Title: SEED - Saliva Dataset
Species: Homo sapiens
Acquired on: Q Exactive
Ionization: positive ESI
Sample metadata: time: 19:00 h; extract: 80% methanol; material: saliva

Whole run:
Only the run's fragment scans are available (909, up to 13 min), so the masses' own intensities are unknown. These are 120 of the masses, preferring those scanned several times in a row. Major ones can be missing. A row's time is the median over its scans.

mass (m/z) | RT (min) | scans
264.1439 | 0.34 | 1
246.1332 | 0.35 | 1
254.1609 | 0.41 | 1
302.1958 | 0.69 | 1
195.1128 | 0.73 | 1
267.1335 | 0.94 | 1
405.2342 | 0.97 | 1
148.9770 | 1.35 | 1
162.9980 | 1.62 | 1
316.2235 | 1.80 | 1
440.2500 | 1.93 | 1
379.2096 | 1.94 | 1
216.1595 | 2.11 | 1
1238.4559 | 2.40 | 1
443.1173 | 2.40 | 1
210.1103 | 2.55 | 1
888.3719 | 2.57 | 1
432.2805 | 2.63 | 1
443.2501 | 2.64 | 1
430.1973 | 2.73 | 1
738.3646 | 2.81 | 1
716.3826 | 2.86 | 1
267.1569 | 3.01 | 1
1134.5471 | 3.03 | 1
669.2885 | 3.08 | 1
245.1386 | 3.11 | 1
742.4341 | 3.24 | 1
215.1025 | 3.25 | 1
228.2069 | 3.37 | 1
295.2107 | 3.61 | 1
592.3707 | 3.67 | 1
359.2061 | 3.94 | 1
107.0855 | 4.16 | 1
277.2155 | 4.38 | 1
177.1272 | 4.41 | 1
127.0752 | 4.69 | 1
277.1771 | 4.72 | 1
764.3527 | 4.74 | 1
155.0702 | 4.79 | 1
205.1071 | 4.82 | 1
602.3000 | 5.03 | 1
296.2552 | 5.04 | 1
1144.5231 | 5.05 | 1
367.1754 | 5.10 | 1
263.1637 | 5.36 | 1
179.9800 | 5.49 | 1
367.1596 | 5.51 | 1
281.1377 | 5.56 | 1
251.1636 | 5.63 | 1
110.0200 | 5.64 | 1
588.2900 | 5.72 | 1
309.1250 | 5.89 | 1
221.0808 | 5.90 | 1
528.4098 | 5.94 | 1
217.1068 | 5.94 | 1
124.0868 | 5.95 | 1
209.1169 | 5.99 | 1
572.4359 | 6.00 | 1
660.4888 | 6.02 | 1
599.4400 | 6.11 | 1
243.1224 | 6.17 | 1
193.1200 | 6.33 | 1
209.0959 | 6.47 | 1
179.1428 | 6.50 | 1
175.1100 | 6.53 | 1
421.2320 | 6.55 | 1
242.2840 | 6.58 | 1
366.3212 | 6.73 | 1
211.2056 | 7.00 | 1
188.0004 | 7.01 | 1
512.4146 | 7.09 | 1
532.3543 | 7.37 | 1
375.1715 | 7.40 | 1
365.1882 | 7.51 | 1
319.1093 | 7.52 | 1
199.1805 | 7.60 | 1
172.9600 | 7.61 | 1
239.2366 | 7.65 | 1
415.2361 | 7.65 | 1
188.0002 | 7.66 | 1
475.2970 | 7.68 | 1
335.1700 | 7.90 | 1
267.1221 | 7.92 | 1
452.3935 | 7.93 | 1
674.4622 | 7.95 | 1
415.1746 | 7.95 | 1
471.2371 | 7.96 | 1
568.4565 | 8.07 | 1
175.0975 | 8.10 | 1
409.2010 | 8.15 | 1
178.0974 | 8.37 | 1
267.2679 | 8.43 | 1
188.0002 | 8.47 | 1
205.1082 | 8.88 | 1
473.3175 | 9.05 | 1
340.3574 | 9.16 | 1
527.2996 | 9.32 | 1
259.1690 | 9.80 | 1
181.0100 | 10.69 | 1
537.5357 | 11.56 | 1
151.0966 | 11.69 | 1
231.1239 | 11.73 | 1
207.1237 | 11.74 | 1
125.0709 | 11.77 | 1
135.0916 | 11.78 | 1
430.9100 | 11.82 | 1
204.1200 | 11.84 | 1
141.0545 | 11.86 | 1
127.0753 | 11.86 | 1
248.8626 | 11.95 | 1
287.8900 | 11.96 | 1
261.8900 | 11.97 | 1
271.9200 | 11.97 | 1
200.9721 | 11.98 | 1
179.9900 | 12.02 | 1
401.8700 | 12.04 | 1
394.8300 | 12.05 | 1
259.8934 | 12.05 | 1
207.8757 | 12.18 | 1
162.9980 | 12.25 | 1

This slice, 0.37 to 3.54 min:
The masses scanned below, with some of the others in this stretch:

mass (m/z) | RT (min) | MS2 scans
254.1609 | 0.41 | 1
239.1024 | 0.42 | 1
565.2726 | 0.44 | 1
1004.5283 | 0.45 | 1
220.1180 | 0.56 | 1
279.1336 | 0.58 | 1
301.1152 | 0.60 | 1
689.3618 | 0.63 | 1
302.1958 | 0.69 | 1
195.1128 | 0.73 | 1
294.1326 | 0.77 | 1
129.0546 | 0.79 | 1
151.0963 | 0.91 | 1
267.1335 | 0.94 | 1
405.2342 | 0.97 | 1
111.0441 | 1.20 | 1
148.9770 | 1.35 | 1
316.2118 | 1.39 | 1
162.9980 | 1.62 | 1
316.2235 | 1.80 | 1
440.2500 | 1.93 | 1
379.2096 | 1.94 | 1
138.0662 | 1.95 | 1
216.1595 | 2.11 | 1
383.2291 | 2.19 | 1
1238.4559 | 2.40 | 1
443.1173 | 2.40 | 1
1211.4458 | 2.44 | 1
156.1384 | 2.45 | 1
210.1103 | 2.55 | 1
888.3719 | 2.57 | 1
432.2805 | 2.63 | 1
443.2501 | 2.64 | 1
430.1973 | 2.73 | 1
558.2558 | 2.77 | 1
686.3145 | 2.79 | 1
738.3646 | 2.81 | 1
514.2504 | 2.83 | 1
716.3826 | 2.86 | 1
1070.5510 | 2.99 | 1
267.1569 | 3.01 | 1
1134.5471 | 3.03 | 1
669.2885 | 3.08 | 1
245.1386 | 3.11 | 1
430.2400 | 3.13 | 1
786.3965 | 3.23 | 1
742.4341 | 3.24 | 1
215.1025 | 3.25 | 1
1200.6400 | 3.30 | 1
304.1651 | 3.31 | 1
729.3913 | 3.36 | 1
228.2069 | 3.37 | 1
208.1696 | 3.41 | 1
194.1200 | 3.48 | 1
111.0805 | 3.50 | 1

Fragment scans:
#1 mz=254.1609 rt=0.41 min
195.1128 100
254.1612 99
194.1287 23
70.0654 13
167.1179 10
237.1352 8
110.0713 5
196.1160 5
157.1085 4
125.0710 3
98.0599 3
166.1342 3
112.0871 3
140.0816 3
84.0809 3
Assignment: Fragments: 195.1128 C10H15N2O2+, 194.1287 C10H16N3O+, 70.0654 C4H8N+. Composition C11H20N5O2+; not identified further. Likely class: Carboxylic acids and derivatives.

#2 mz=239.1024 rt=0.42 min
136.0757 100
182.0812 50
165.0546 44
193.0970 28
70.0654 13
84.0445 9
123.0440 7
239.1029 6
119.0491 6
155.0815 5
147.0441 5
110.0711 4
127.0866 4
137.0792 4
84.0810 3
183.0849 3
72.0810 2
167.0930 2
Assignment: Diagnostic: 136.0757 tyrosine immonium. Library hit: Gly-Tyr; C11H14N2O4; [M+H]+; NCC(O)=NC(Cc1ccc(O)cc1)C(=O)O. Stereochemistry is not determined. Belongs to Carboxylic acids and derivatives.

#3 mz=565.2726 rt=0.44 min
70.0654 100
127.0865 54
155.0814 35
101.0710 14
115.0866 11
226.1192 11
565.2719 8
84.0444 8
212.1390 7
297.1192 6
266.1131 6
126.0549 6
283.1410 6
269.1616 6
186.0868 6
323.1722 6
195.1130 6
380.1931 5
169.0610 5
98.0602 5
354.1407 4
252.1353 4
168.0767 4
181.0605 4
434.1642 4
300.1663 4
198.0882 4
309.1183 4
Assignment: Ion C24H37N8O8+, likely [M+H]+ of C24H36N8O8; structure open. Likely class: Carboxylic acids and derivatives.

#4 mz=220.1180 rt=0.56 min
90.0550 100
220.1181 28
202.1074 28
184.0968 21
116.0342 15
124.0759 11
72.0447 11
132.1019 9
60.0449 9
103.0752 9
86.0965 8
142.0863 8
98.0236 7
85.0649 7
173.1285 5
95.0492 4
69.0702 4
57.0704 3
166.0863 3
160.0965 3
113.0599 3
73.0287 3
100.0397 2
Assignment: Neutral formula C9H17NO5 ([M+H]+); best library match pantothenic acid, SMILES CC(C)(CO)C(O)C(=O)NCCC(=O)O. Compound class: Organooxygen compounds.

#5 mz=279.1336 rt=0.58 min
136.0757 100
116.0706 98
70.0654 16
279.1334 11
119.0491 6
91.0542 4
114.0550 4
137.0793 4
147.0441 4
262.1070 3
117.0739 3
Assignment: tyrosyl-proline, C14H18N2O4, [M+H]+, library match (level 2). SMILES NC(Cc1ccc(O)cc1)C(=O)N1CCCC1C(=O)O. Belongs to Organic acids and derivatives / Carboxylic acids and derivatives.

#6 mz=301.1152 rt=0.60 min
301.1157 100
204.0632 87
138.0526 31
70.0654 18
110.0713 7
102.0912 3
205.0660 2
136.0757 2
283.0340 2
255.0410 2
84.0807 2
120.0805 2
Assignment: Elutes with scan 5, and together they fit one molecule, C14H18N2O4, as [M+H]+ there and [M+Na]+ here. So this ion is probably C14H18N2NaO4+.
Possible structures for C14H18N2O4 [M+Na]+ (probability):
- prolyltyrosine, O=C(O)C(Cc1ccc(O)cc1)NC(=O)C1CCCN1 (15%)
- tyrosyl-proline, NC(Cc1ccc(O)cc1)C(=O)N1CCCC1C(=O)O (14%)
- not listed (71%)

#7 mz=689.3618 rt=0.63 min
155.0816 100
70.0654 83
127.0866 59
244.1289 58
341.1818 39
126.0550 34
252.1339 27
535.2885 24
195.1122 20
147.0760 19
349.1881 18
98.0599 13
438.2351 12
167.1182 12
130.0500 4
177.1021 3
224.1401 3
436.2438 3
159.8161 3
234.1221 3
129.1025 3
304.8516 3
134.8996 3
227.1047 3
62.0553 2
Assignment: Peaks explained: 252.1339 C12H18N3O3+, 244.1289 C10H18N3O4+, 155.0816 C7H11N2O2+, 127.0866 C6H11N2O+, 126.0550 C6H8NO2+, 70.0654 C4H8N+. Ion C32H49N8O9+, likely [M+H]+ of C32H48N8O9; structure open. Likely class: Polypeptides.
Possible structures for C32H48N8O9 [M+H]+ (probability):
- NCC(=O)N1CCCC1C(=O)N1CCCC1C(=O)N1CCCC1C(=O)N1CCCC1C(=O)N1CCCC1C(=O)NC(CCC(N)=O)C(=O)O (in silico) (22%)
- not listed (78%)

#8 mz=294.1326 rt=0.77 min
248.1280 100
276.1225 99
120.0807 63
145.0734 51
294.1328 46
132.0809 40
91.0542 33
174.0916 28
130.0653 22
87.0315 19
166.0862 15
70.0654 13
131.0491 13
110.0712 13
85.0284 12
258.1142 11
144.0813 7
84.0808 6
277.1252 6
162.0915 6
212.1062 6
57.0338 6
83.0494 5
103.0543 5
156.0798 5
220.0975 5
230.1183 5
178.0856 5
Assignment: Fragments: 276.1225 C15H18NO4+, 248.1280 C14H18NO3+, 120.0807 C8H10N+. Composition C15H20NO5+; not identified further.

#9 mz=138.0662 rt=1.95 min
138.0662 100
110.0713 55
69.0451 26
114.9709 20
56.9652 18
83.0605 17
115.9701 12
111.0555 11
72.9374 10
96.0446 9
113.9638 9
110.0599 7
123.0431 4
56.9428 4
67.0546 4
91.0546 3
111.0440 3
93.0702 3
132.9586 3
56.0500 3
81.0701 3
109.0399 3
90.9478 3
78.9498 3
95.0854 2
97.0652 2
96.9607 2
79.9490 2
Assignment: Composition C6H8N3O+; not identified further.

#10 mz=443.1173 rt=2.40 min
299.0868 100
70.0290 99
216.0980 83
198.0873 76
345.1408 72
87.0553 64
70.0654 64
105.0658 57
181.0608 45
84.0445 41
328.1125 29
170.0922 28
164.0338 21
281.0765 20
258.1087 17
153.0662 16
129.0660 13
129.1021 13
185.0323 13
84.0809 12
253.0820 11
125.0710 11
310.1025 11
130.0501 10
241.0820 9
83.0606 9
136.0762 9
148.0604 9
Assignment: Ion C13H24N4O11P+, likely [M+H]+ of C13H23N4O11P; structure open.
Possible structures for C13H23N4O11P [M+H]+ (probability):
- NC(=O)CCC(NC(=O)C(N)COP(=O)(O)O)C(=O)NC(CCC(=O)O)C(=O)O (in silico) (22%)
- not listed (78%)

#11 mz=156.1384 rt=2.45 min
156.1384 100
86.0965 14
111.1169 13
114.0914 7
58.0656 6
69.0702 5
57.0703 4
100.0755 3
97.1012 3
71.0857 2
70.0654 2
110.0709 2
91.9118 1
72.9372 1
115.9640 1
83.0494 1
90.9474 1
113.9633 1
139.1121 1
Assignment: Composition C9H18NO+; not identified further.

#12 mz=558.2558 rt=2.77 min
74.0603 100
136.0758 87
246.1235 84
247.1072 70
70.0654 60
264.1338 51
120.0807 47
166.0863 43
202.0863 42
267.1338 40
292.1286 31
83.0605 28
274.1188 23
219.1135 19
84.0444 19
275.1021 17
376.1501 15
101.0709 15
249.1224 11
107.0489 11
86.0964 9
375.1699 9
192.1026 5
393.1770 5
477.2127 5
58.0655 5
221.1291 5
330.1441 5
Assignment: Ion C27H36N5O8+, likely [M+H]+ of C27H35N5O8; structure open. Likely class: Polypeptides.
Possible structures for C27H35N5O8 [M+H]+ (probability):
- CC(O)C(NC(=O)C(Cc1ccc(O)cc1)NC(=O)C(N)CCC(N)=O)C(=O)NC(Cc1ccccc1)C(=O)O (in silico) (21%)
- not listed (79%)

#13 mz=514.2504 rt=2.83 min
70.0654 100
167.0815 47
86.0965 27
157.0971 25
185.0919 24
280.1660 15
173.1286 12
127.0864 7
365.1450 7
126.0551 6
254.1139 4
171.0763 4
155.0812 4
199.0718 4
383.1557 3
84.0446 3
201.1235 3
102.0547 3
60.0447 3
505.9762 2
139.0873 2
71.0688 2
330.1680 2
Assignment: Fragments: 167.0815 C8H11N2O2+, 70.0654 C4H8N+. Ion C22H36N5O9+, likely [M+H]+ of C22H35N5O9; structure open. Likely class: Carboxylic acids and derivatives.

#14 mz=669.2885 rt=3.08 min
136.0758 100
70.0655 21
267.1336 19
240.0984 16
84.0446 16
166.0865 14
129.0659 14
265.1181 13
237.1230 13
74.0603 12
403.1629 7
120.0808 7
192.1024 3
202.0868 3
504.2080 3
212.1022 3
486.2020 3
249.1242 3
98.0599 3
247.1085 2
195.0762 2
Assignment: Ion C32H41N6O10+, likely [M+H]+ of C32H40N6O10; structure open. Likely class: Polypeptides.
Possible structures for C32H40N6O10 [M+H]+ (probability):
- CC(O)C(NC(=O)C(Cc1ccc(O)cc1)NC(=O)C(CCC(N)=O)NC(=O)C1CCC(=O)N1)C(=O)NC(Cc1ccccc1)C(=O)O (in silico) (17%)
- NC(=O)CCC(NC(=O)C1CCC(=O)N1)C(=O)NC(Cc1ccc(O)cc1)C(=O)NC(CCO)C(=O)NC(Cc1ccccc1)C(=O)O (in silico) (3%)
- not listed (80%)

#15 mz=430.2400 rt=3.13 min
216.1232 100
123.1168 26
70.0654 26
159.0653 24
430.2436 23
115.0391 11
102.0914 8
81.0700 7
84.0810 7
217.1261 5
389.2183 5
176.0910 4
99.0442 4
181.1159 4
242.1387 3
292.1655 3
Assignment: By mass alone: 159.0653 C7H11O4+, 123.1168 C9H15+, 115.0391 C5H7O3+, 102.0914 C5H12NO+, 70.0654 C4H8N+. Tentative formulas, best first: C19H37NNaO8+, score 0.09. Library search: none.

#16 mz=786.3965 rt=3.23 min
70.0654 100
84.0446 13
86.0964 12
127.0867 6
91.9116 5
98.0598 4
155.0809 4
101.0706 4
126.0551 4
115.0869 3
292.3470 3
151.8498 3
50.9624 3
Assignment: By mass alone: 127.0867 C6H11N2O+, 86.0964 C5H12N+, 84.0446 C4H6NO+, 70.0654 C4H8N+. Formula: undetermined. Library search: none.

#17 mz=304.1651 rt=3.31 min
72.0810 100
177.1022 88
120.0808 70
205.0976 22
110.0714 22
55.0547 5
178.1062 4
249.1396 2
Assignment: C16H22N3O3+ fits the precursor's mass; [M+H]+ of C16H21N3O3. Structure not assigned.

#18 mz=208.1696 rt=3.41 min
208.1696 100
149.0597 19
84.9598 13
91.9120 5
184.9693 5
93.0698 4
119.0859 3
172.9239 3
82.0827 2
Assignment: By mass alone: 119.0859 C9H11+, 93.0698 C7H9+. Formula: undetermined. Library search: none.

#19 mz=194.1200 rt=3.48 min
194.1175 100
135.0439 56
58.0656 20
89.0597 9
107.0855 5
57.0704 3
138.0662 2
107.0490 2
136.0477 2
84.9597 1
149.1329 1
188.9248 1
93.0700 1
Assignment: Ion C11H16NO2+, likely [M+H]+ of C11H15NO2; structure open.
Possible structures for C11H15NO2 [M+H]+ (probability):
- Butyl 4-aminobenzoate, CCCCOC(=O)c1ccc(N)cc1 (20%)
- pentyl pyridine-4-carboxylate, CCCCCOC(=O)c1ccncc1 (4%)
- not listed (76%)

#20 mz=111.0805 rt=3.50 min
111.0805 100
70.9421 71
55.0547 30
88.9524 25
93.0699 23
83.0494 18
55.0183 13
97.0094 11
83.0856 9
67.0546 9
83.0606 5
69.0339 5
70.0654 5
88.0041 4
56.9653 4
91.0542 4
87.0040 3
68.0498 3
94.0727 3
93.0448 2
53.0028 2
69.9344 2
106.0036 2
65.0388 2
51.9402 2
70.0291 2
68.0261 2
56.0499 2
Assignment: Losses from the precursor: H2O to 93.0699, CO to 83.0856, C2H4 to 83.0494, C4H8 to 55.0183. Best ion formula, uncertain: C7H11O+.

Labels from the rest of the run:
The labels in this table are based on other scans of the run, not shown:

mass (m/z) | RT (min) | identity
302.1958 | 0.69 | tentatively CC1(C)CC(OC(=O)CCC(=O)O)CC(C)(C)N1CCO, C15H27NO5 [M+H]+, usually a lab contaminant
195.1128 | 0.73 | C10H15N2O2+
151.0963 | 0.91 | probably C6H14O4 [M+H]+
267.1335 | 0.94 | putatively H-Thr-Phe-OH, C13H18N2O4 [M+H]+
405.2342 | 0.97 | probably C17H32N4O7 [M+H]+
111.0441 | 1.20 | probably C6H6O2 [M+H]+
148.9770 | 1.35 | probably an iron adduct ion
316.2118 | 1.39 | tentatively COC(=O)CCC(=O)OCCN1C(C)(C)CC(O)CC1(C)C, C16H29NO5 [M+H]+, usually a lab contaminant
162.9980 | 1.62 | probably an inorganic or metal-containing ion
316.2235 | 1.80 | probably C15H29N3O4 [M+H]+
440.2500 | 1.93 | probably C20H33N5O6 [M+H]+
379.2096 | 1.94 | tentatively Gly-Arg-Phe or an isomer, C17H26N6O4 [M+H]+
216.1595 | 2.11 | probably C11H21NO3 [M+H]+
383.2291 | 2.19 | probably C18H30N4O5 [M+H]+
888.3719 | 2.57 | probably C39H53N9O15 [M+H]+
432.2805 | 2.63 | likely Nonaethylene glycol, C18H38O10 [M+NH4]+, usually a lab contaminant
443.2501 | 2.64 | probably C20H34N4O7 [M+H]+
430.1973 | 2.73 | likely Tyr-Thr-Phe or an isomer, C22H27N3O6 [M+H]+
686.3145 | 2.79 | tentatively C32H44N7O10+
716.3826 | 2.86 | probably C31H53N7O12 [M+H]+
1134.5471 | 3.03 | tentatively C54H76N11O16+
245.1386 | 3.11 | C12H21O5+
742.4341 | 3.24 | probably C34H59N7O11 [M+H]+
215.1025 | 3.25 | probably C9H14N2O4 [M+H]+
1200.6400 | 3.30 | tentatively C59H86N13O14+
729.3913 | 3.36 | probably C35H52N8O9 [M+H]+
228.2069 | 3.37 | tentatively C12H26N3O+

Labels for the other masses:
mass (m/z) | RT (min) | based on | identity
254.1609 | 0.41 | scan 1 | C11H20N5O2+
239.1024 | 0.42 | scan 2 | putatively Gly-Tyr, C11H14N2O4 [M+H]+
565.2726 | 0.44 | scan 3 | probably C24H36N8O8 [M+H]+
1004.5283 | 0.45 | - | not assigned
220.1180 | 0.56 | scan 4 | putatively pantothenic acid, C9H17NO5 [M+H]+
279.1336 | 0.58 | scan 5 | putatively tyrosyl-proline, C14H18N2O4 [M+H]+
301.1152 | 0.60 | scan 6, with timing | probably [M+Na]+ of the molecule that gives 279.1336 (putatively tyrosyl-proline)
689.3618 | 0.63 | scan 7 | probably C32H48N8O9 [M+H]+
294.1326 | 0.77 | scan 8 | C15H20NO5+
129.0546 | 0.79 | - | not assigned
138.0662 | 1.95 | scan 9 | C6H8N3O+
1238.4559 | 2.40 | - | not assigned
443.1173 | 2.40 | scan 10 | probably C13H23N4O11P [M+H]+
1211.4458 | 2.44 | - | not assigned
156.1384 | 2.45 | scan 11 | C9H18NO+
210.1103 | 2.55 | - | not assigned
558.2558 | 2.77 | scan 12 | probably C27H35N5O8 [M+H]+
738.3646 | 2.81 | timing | probably [M+Na]+ of the molecule that gives 716.3826 (C31H53N7O12)
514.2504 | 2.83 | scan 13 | probably C22H35N5O9 [M+H]+
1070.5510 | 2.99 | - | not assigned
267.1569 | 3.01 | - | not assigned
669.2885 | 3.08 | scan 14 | probably C32H40N6O10 [M+H]+
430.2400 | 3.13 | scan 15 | not assigned
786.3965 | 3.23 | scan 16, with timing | probably [M+2Na-H]+ of the molecule that gives 742.4341 (C34H59N7O11)
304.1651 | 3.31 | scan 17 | probably C16H21N3O3 [M+H]+
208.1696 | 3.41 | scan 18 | not assigned
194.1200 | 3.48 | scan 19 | probably C11H15NO2 [M+H]+
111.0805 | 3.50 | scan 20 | tentatively C7H11O+

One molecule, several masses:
- At 0.58 min, 2 masses probably come from one molecule, putatively tyrosyl-proline (C14H18N2O4): 279.1336 [M+H]+ and 301.1152 [M+Na]+.
- At 2.86 min, 2 masses probably come from one molecule, C31H53N7O12: 716.3826 [M+H]+ and 738.3646 [M+Na]+.
- At 3.24 min, 2 masses probably come from one molecule, C34H59N7O11: 742.4341 [M+H]+ and 786.3965 [M+2Na-H]+.